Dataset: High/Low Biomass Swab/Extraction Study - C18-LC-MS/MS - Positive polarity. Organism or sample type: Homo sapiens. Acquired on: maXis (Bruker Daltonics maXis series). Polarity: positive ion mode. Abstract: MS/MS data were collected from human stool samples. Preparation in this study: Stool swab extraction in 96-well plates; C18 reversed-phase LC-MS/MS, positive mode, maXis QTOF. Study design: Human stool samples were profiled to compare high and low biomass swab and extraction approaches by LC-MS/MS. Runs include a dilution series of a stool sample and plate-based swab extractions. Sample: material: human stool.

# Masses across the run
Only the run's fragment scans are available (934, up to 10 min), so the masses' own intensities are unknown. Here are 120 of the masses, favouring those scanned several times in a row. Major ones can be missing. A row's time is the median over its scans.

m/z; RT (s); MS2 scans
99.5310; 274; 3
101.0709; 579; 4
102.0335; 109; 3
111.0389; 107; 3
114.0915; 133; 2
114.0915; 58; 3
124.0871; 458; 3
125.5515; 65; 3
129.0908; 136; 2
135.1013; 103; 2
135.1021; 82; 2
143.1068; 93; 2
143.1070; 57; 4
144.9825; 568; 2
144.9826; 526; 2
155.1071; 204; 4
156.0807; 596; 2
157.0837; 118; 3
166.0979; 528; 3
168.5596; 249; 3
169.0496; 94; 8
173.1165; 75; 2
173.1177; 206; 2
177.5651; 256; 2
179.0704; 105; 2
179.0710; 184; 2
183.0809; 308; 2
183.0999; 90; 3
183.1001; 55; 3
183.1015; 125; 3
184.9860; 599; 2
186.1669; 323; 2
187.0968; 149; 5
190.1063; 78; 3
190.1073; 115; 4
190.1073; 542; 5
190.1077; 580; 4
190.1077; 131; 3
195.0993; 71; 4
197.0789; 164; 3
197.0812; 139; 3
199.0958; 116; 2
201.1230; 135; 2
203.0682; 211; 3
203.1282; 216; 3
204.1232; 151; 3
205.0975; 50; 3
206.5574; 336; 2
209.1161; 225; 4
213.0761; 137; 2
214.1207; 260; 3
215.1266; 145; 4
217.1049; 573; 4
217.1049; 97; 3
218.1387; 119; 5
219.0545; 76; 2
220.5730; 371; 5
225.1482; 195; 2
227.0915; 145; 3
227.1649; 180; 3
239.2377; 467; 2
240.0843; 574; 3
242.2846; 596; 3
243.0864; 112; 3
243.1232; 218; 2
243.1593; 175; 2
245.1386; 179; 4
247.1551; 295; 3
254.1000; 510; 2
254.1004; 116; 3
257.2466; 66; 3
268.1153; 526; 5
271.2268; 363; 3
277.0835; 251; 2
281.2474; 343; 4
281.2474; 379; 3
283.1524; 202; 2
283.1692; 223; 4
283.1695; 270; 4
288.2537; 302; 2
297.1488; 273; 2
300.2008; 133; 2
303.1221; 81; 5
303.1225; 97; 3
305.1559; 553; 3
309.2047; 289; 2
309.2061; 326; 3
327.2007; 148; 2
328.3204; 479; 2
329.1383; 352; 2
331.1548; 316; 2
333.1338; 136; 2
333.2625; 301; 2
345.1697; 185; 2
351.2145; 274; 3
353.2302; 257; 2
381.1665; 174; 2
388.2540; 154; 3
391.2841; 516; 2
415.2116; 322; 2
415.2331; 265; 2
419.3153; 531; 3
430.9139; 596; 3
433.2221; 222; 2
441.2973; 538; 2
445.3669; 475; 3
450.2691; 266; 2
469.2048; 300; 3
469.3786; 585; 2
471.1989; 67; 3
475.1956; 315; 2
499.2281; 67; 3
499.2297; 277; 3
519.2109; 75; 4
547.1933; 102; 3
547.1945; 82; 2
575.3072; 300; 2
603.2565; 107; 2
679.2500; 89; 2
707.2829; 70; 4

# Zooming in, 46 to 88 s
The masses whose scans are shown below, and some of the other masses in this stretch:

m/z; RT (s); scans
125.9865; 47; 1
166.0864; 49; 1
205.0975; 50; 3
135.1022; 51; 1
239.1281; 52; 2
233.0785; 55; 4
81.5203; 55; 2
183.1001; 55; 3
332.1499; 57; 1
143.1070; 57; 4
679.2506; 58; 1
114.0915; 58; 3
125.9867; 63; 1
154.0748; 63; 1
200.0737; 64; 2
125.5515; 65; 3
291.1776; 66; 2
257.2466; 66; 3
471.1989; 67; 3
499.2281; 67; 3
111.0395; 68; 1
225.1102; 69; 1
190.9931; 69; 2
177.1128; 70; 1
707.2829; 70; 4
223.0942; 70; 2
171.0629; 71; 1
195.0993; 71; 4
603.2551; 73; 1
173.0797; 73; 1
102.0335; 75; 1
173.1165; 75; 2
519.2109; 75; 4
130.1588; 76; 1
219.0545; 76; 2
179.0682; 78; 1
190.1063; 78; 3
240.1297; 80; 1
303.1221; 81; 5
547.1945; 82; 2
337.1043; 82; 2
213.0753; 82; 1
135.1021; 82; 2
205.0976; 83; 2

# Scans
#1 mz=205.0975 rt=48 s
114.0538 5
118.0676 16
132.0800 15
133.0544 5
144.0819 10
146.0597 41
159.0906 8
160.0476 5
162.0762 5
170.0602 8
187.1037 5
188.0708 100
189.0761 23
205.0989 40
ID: Likely Tryptophan, NC(Cc1c[nH]c2ccccc12)C(=O)O or a close isomer (C11H12N2O2, [M+H]+). (p = 0.79). Likely class: Indoles and derivatives.
Structure candidates for C11H12N2O2 [M+H]+, most likely first:
Tryptophan, NC(Cc1c[nH]c2ccccc12)C(=O)O 0.40
something else 0.60
Assigned peaks:
114.0538: C5H8NO2+ loss of C6H5N
132.0800: C9H10N+ loss of C2H3NO2
144.0819: C10H10N+ loss of CH3NO2
146.0597: C9H8NO+ loss of C2H5NO
159.0906: C10H11N2+ loss of CH2O2
170.0602: C11H8NO+ loss of H2O + NH3
188.0708: C11H10NO2+ loss of NH3
205.0989: C11H13N2O2+ (precursor)

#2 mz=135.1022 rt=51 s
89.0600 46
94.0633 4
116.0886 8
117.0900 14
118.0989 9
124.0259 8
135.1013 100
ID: C6H15O3+; most likely C6H14O3 as [M+H]+. No structure assigned. (p = 0.95).
Structure candidates for C6H14O3 [M+H]+, most likely first:
2-(2-Ethoxyethoxy)ethanol, CCOCCOCCO 0.36
something else 0.64
Assigned peaks:
89.0600: C4H9O2+ loss of C2H6O
117.0900: C6H13O2+ loss of H2O
135.1013: C6H15O3+ (precursor)

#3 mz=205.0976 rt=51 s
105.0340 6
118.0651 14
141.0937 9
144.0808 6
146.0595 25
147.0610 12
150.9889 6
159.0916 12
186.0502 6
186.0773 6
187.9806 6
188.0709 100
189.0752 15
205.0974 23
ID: C11H13N2O2+; most likely C11H12N2O2 as [M+H]+. No structure assigned. (p = 0.90).
Structure candidates for C11H12N2O2 [M+H]+, most likely first:
Tryptophan, NC(Cc1c[nH]c2ccccc12)C(=O)O 0.24
something else 0.76
Assigned peaks:
105.0340: C7H5O+
118.0651: C8H8N+ loss of C3H5NO2
144.0808: C10H10N+ loss of CH3NO2
146.0595: C9H8NO+ loss of C2H5NO
159.0916: C10H11N2+ loss of CH2O2
188.0709: C11H10NO2+ loss of NH3
205.0974: C11H13N2O2+ (precursor)

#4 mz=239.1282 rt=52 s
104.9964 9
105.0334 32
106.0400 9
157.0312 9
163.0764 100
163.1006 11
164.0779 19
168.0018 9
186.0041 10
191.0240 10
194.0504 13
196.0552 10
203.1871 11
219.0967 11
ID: C13H19O4+; most likely C13H18O4 as [M+H]+. No structure assigned. (p = 0.73).
Assigned peaks:
105.0334: C7H5O+
163.0764: C10H11O2+ loss of C3H8O2

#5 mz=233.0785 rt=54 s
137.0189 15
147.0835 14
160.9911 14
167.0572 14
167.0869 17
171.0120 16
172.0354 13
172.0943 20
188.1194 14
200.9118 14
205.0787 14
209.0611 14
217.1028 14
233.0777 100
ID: Best ion formula, uncertain: C11H14NaO4+. Another ion of the same compound would help confirm this. Some main peaks are unassigned, so the spectrum may be mixed.

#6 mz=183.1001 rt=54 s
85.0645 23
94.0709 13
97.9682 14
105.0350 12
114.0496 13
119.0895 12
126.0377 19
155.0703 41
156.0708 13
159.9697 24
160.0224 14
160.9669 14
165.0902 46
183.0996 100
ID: Best ion formula, uncertain: C8H16NaO3+. Some main peaks are unassigned, so the spectrum may be mixed.

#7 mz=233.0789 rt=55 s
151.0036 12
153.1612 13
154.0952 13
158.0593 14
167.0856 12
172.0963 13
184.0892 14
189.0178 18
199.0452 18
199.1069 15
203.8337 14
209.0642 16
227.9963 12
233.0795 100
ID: The ion is C11H14NaO4+. Another ion of the same compound would help confirm this. Some main peaks are unassigned, so the spectrum may be mixed.

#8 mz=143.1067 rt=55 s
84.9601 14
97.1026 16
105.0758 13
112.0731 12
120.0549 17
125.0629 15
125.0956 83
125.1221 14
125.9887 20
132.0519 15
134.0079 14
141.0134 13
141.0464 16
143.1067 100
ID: The ion is C8H15O2+.

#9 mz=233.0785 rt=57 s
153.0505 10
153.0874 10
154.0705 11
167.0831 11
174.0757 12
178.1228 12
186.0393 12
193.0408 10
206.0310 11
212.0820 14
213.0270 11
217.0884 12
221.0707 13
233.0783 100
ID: Best ion formula, uncertain: C11H14NaO4+. Another ion of the same compound would help confirm this. Some main peaks are unassigned, so the spectrum may be mixed.

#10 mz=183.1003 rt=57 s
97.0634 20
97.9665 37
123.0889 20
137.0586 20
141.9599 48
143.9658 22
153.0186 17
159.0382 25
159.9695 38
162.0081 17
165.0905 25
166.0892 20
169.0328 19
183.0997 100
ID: Precursor loses H2O to 165.0905, C2H6O to 137.0586. No formula scored well. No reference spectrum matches.

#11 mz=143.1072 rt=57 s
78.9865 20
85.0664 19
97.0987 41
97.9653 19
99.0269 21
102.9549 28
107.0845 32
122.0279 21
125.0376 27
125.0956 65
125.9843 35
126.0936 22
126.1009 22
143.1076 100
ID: The ion is C8H15O2+. Some main peaks are unassigned, so the spectrum may be mixed.

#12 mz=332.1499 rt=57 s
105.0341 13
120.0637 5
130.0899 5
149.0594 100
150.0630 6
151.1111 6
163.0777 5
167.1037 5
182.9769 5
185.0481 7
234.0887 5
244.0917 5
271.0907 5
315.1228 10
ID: The ion is C18H22NO5+. (p = 0.97).
Assigned peaks:
105.0341: C7H5O+
149.0594: C9H9O2+
151.1111: C10H15O+
315.1228: C18H19O5+ loss of NH3

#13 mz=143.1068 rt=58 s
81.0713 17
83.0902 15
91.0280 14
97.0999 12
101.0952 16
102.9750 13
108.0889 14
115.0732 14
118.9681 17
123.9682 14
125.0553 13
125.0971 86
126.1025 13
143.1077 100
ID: C8H15O2+; most likely C8H14O2 as [M+H]+. No structure assigned.

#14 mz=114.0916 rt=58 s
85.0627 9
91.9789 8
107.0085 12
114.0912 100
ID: Best ion formula, uncertain: C6H12NO+.

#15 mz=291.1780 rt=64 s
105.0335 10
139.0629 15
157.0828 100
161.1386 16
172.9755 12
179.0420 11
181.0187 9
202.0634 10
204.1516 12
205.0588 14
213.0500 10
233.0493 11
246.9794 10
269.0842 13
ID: Best ion formula, uncertain: C12H28NaO6+. Another ion of the same compound would help confirm this.

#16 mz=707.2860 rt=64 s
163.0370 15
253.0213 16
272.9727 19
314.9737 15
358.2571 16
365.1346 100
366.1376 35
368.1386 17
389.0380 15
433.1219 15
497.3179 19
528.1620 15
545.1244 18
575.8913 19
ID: No formula scored well. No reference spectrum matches.

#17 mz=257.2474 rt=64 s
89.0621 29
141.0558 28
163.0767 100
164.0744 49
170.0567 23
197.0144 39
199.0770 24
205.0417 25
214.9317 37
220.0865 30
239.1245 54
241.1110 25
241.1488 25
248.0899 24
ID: No formula scored well. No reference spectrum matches.

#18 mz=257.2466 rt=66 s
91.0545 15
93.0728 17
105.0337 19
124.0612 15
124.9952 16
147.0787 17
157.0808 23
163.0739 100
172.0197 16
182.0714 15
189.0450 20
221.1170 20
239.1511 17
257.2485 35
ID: Best ion formula, uncertain: C16H33O2+. A better scan would help confirm this. Some main peaks are unassigned, so the spectrum may be mixed.

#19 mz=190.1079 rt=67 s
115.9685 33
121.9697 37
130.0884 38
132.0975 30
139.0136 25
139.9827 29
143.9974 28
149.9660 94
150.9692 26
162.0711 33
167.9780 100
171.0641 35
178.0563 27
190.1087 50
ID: Best ion formula, uncertain: C8H16NO4+. A better scan would help confirm this. Some main peaks are unassigned, so the spectrum may be mixed.

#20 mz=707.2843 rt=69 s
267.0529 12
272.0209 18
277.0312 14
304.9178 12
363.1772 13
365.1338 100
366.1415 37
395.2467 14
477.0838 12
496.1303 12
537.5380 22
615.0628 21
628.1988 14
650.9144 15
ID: Best ion formula, uncertain: C40H44NaO10+. Another ion of the same compound would help confirm this. (p = 0.63).
Assigned peaks:
395.2467: C22H35O6+

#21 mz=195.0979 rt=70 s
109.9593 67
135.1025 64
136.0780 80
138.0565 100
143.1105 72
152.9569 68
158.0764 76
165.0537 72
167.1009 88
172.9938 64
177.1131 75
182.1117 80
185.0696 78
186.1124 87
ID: Best ion formula, uncertain: C9H16NaO3+. Another ion of the same compound would help confirm this. Some main peaks are unassigned, so the spectrum may be mixed.

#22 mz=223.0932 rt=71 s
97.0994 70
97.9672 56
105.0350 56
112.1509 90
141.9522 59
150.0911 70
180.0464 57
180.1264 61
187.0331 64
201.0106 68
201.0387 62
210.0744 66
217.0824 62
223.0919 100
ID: Best ion formula, uncertain: C10H16NaO4+. Another ion of the same compound would help confirm this. Some main peaks are unassigned, so the spectrum may be mixed.

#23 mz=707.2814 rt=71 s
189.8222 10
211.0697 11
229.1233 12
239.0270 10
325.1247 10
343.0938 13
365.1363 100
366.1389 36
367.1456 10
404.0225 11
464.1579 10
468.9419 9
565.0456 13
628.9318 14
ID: Best ion formula, uncertain: C40H44NaO10+. Another ion of the same compound would help confirm this. (p = 0.62).
Assigned peaks:
229.1233: C15H17O2+

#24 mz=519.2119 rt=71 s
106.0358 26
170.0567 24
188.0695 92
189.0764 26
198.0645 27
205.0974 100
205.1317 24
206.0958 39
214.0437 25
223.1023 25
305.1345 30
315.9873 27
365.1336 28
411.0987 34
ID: No formula scored well. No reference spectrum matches.

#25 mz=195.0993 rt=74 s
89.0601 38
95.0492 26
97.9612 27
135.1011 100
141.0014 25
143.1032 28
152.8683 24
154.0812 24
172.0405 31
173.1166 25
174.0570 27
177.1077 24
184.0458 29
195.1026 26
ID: Best ion formula, uncertain: C9H16NaO3+. Another ion of the same compound would help confirm this. Some main peaks are unassigned, so the spectrum may be mixed.

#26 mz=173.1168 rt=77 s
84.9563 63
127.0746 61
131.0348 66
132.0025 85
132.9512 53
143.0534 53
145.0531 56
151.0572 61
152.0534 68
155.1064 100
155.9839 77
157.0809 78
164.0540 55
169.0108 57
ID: Best ion formula, uncertain: C9H17O3+. Some main peaks are unassigned, so the spectrum may be mixed.

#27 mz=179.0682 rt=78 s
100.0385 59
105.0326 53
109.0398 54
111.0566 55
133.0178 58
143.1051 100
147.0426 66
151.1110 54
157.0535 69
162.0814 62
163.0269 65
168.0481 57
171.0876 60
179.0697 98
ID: Precursor loses CH4O to 147.0426. By mass alone: 111.0566 C5H7N2O+. No formula scored well. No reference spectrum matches.

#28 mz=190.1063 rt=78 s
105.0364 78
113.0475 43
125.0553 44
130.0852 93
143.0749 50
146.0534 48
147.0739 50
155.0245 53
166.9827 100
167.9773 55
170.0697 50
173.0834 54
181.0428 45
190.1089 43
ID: Best ion formula, uncertain: C8H16NO4+. A better scan would help confirm this. Some main peaks are unassigned, so the spectrum may be mixed.

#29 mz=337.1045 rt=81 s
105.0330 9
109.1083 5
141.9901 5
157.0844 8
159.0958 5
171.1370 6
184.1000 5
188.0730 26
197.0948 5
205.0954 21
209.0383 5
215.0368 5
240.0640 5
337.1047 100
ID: Best ion formula, uncertain: C18H18NaO5+. Another ion of the same compound would help confirm this.

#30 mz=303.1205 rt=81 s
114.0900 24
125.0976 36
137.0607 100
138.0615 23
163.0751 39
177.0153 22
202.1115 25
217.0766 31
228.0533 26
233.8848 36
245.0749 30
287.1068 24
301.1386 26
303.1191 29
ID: By mass alone: 125.0976 C8H13O+. No formula scored well. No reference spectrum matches.

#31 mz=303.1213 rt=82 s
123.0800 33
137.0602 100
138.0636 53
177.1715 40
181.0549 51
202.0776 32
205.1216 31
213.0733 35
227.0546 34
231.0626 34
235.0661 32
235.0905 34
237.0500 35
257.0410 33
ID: Best ion formula, uncertain: C15H20NaO5+. Some main peaks are unassigned, so the spectrum may be mixed.

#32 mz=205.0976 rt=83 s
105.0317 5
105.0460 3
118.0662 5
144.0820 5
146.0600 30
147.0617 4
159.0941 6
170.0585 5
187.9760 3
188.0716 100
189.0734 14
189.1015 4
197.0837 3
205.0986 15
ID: [M+H]+ of C11H12N2O2; best candidate, uncertain: Tryptophan, NC(Cc1c[nH]c2ccccc12)C(=O)O. (p = 0.50). Likely class: Indoles and derivatives.
Structure candidates for C11H12N2O2 [M+H]+, most likely first:
Tryptophan, NC(Cc1c[nH]c2ccccc12)C(=O)O 0.50
something else 0.50
Assigned peaks:
118.0662: C8H8N+ loss of C3H5NO2
144.0820: C10H10N+ loss of CH3NO2
146.0600: C9H8NO+ loss of C2H5NO
188.0716: C11H10NO2+ loss of NH3
205.0986: C11H13N2O2+ (precursor)

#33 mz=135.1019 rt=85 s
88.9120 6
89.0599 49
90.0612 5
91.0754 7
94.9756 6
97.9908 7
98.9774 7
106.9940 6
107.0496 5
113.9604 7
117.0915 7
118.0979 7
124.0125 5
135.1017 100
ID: C6H15O3+; most likely C6H14O3 as [M+H]+. No structure assigned. (p = 0.84).
Structure candidates for C6H14O3 [M+H]+, most likely first:
2-(2-Ethoxyethoxy)ethanol, CCOCCOCCO 0.17
something else 0.83
Assigned peaks:
89.0599: C4H9O2+ loss of C2H6O
91.0754: C4H11O2+ loss of C2H4O
117.0915: C6H13O2+ loss of H2O
135.1017: C6H15O3+ (precursor)

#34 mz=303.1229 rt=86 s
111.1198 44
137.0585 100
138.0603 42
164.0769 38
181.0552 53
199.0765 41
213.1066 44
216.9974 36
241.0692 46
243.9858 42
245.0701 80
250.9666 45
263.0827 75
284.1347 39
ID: Best ion formula, uncertain: C17H19O5+. Some main peaks are unassigned, so the spectrum may be mixed.

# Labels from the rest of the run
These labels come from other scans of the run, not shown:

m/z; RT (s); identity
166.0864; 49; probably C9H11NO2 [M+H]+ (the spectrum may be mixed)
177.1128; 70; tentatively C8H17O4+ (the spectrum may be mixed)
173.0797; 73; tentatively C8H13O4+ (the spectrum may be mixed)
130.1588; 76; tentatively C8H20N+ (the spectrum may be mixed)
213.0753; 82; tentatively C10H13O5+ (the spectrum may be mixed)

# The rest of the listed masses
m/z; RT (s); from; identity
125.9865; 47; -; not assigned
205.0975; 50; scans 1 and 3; likely Tryptophan or an isomer, C11H12N2O2 [M+H]+
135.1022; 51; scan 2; probably C6H14O3 [M+H]+
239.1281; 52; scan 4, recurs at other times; probably C13H18O4 [M+H]+ (perhaps background, or a peak's tail)
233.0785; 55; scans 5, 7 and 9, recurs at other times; tentatively C11H14NaO4+ (the spectrum may be mixed) (perhaps background, or a peak's tail)
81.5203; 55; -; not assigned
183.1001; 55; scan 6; tentatively C8H16NaO3+ (the spectrum may be mixed)
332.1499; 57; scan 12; C18H22NO5+
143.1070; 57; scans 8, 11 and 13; probably C8H14O2 [M+H]+
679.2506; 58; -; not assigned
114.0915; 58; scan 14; tentatively C6H12NO+
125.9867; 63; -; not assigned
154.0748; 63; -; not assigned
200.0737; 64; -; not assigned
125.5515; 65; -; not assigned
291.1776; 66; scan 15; tentatively C12H28NaO6+
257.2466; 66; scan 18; tentatively C16H33O2+ (the spectrum may be mixed)
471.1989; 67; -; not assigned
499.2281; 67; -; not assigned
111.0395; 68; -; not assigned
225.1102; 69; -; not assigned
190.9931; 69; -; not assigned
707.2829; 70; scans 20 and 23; tentatively C40H44NaO10+
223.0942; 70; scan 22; tentatively C10H16NaO4+ (the spectrum may be mixed)
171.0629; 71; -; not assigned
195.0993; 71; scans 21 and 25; tentatively C9H16NaO3+ (the spectrum may be mixed)
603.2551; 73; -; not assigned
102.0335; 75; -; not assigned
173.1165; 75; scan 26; tentatively C9H17O3+ (the spectrum may be mixed)
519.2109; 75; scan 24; not assigned
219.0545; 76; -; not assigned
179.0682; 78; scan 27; not assigned
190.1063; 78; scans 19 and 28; tentatively C8H16NO4+ (the spectrum may be mixed)
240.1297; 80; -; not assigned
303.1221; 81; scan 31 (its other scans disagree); tentatively C15H20NaO5+ (the spectrum may be mixed)
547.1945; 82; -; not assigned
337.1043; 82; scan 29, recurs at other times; tentatively C18H18NaO5+ (perhaps background, or a peak's tail)
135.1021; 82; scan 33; probably C6H14O3 [M+H]+
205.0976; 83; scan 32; tentatively Tryptophan, C11H12N2O2 [M+H]+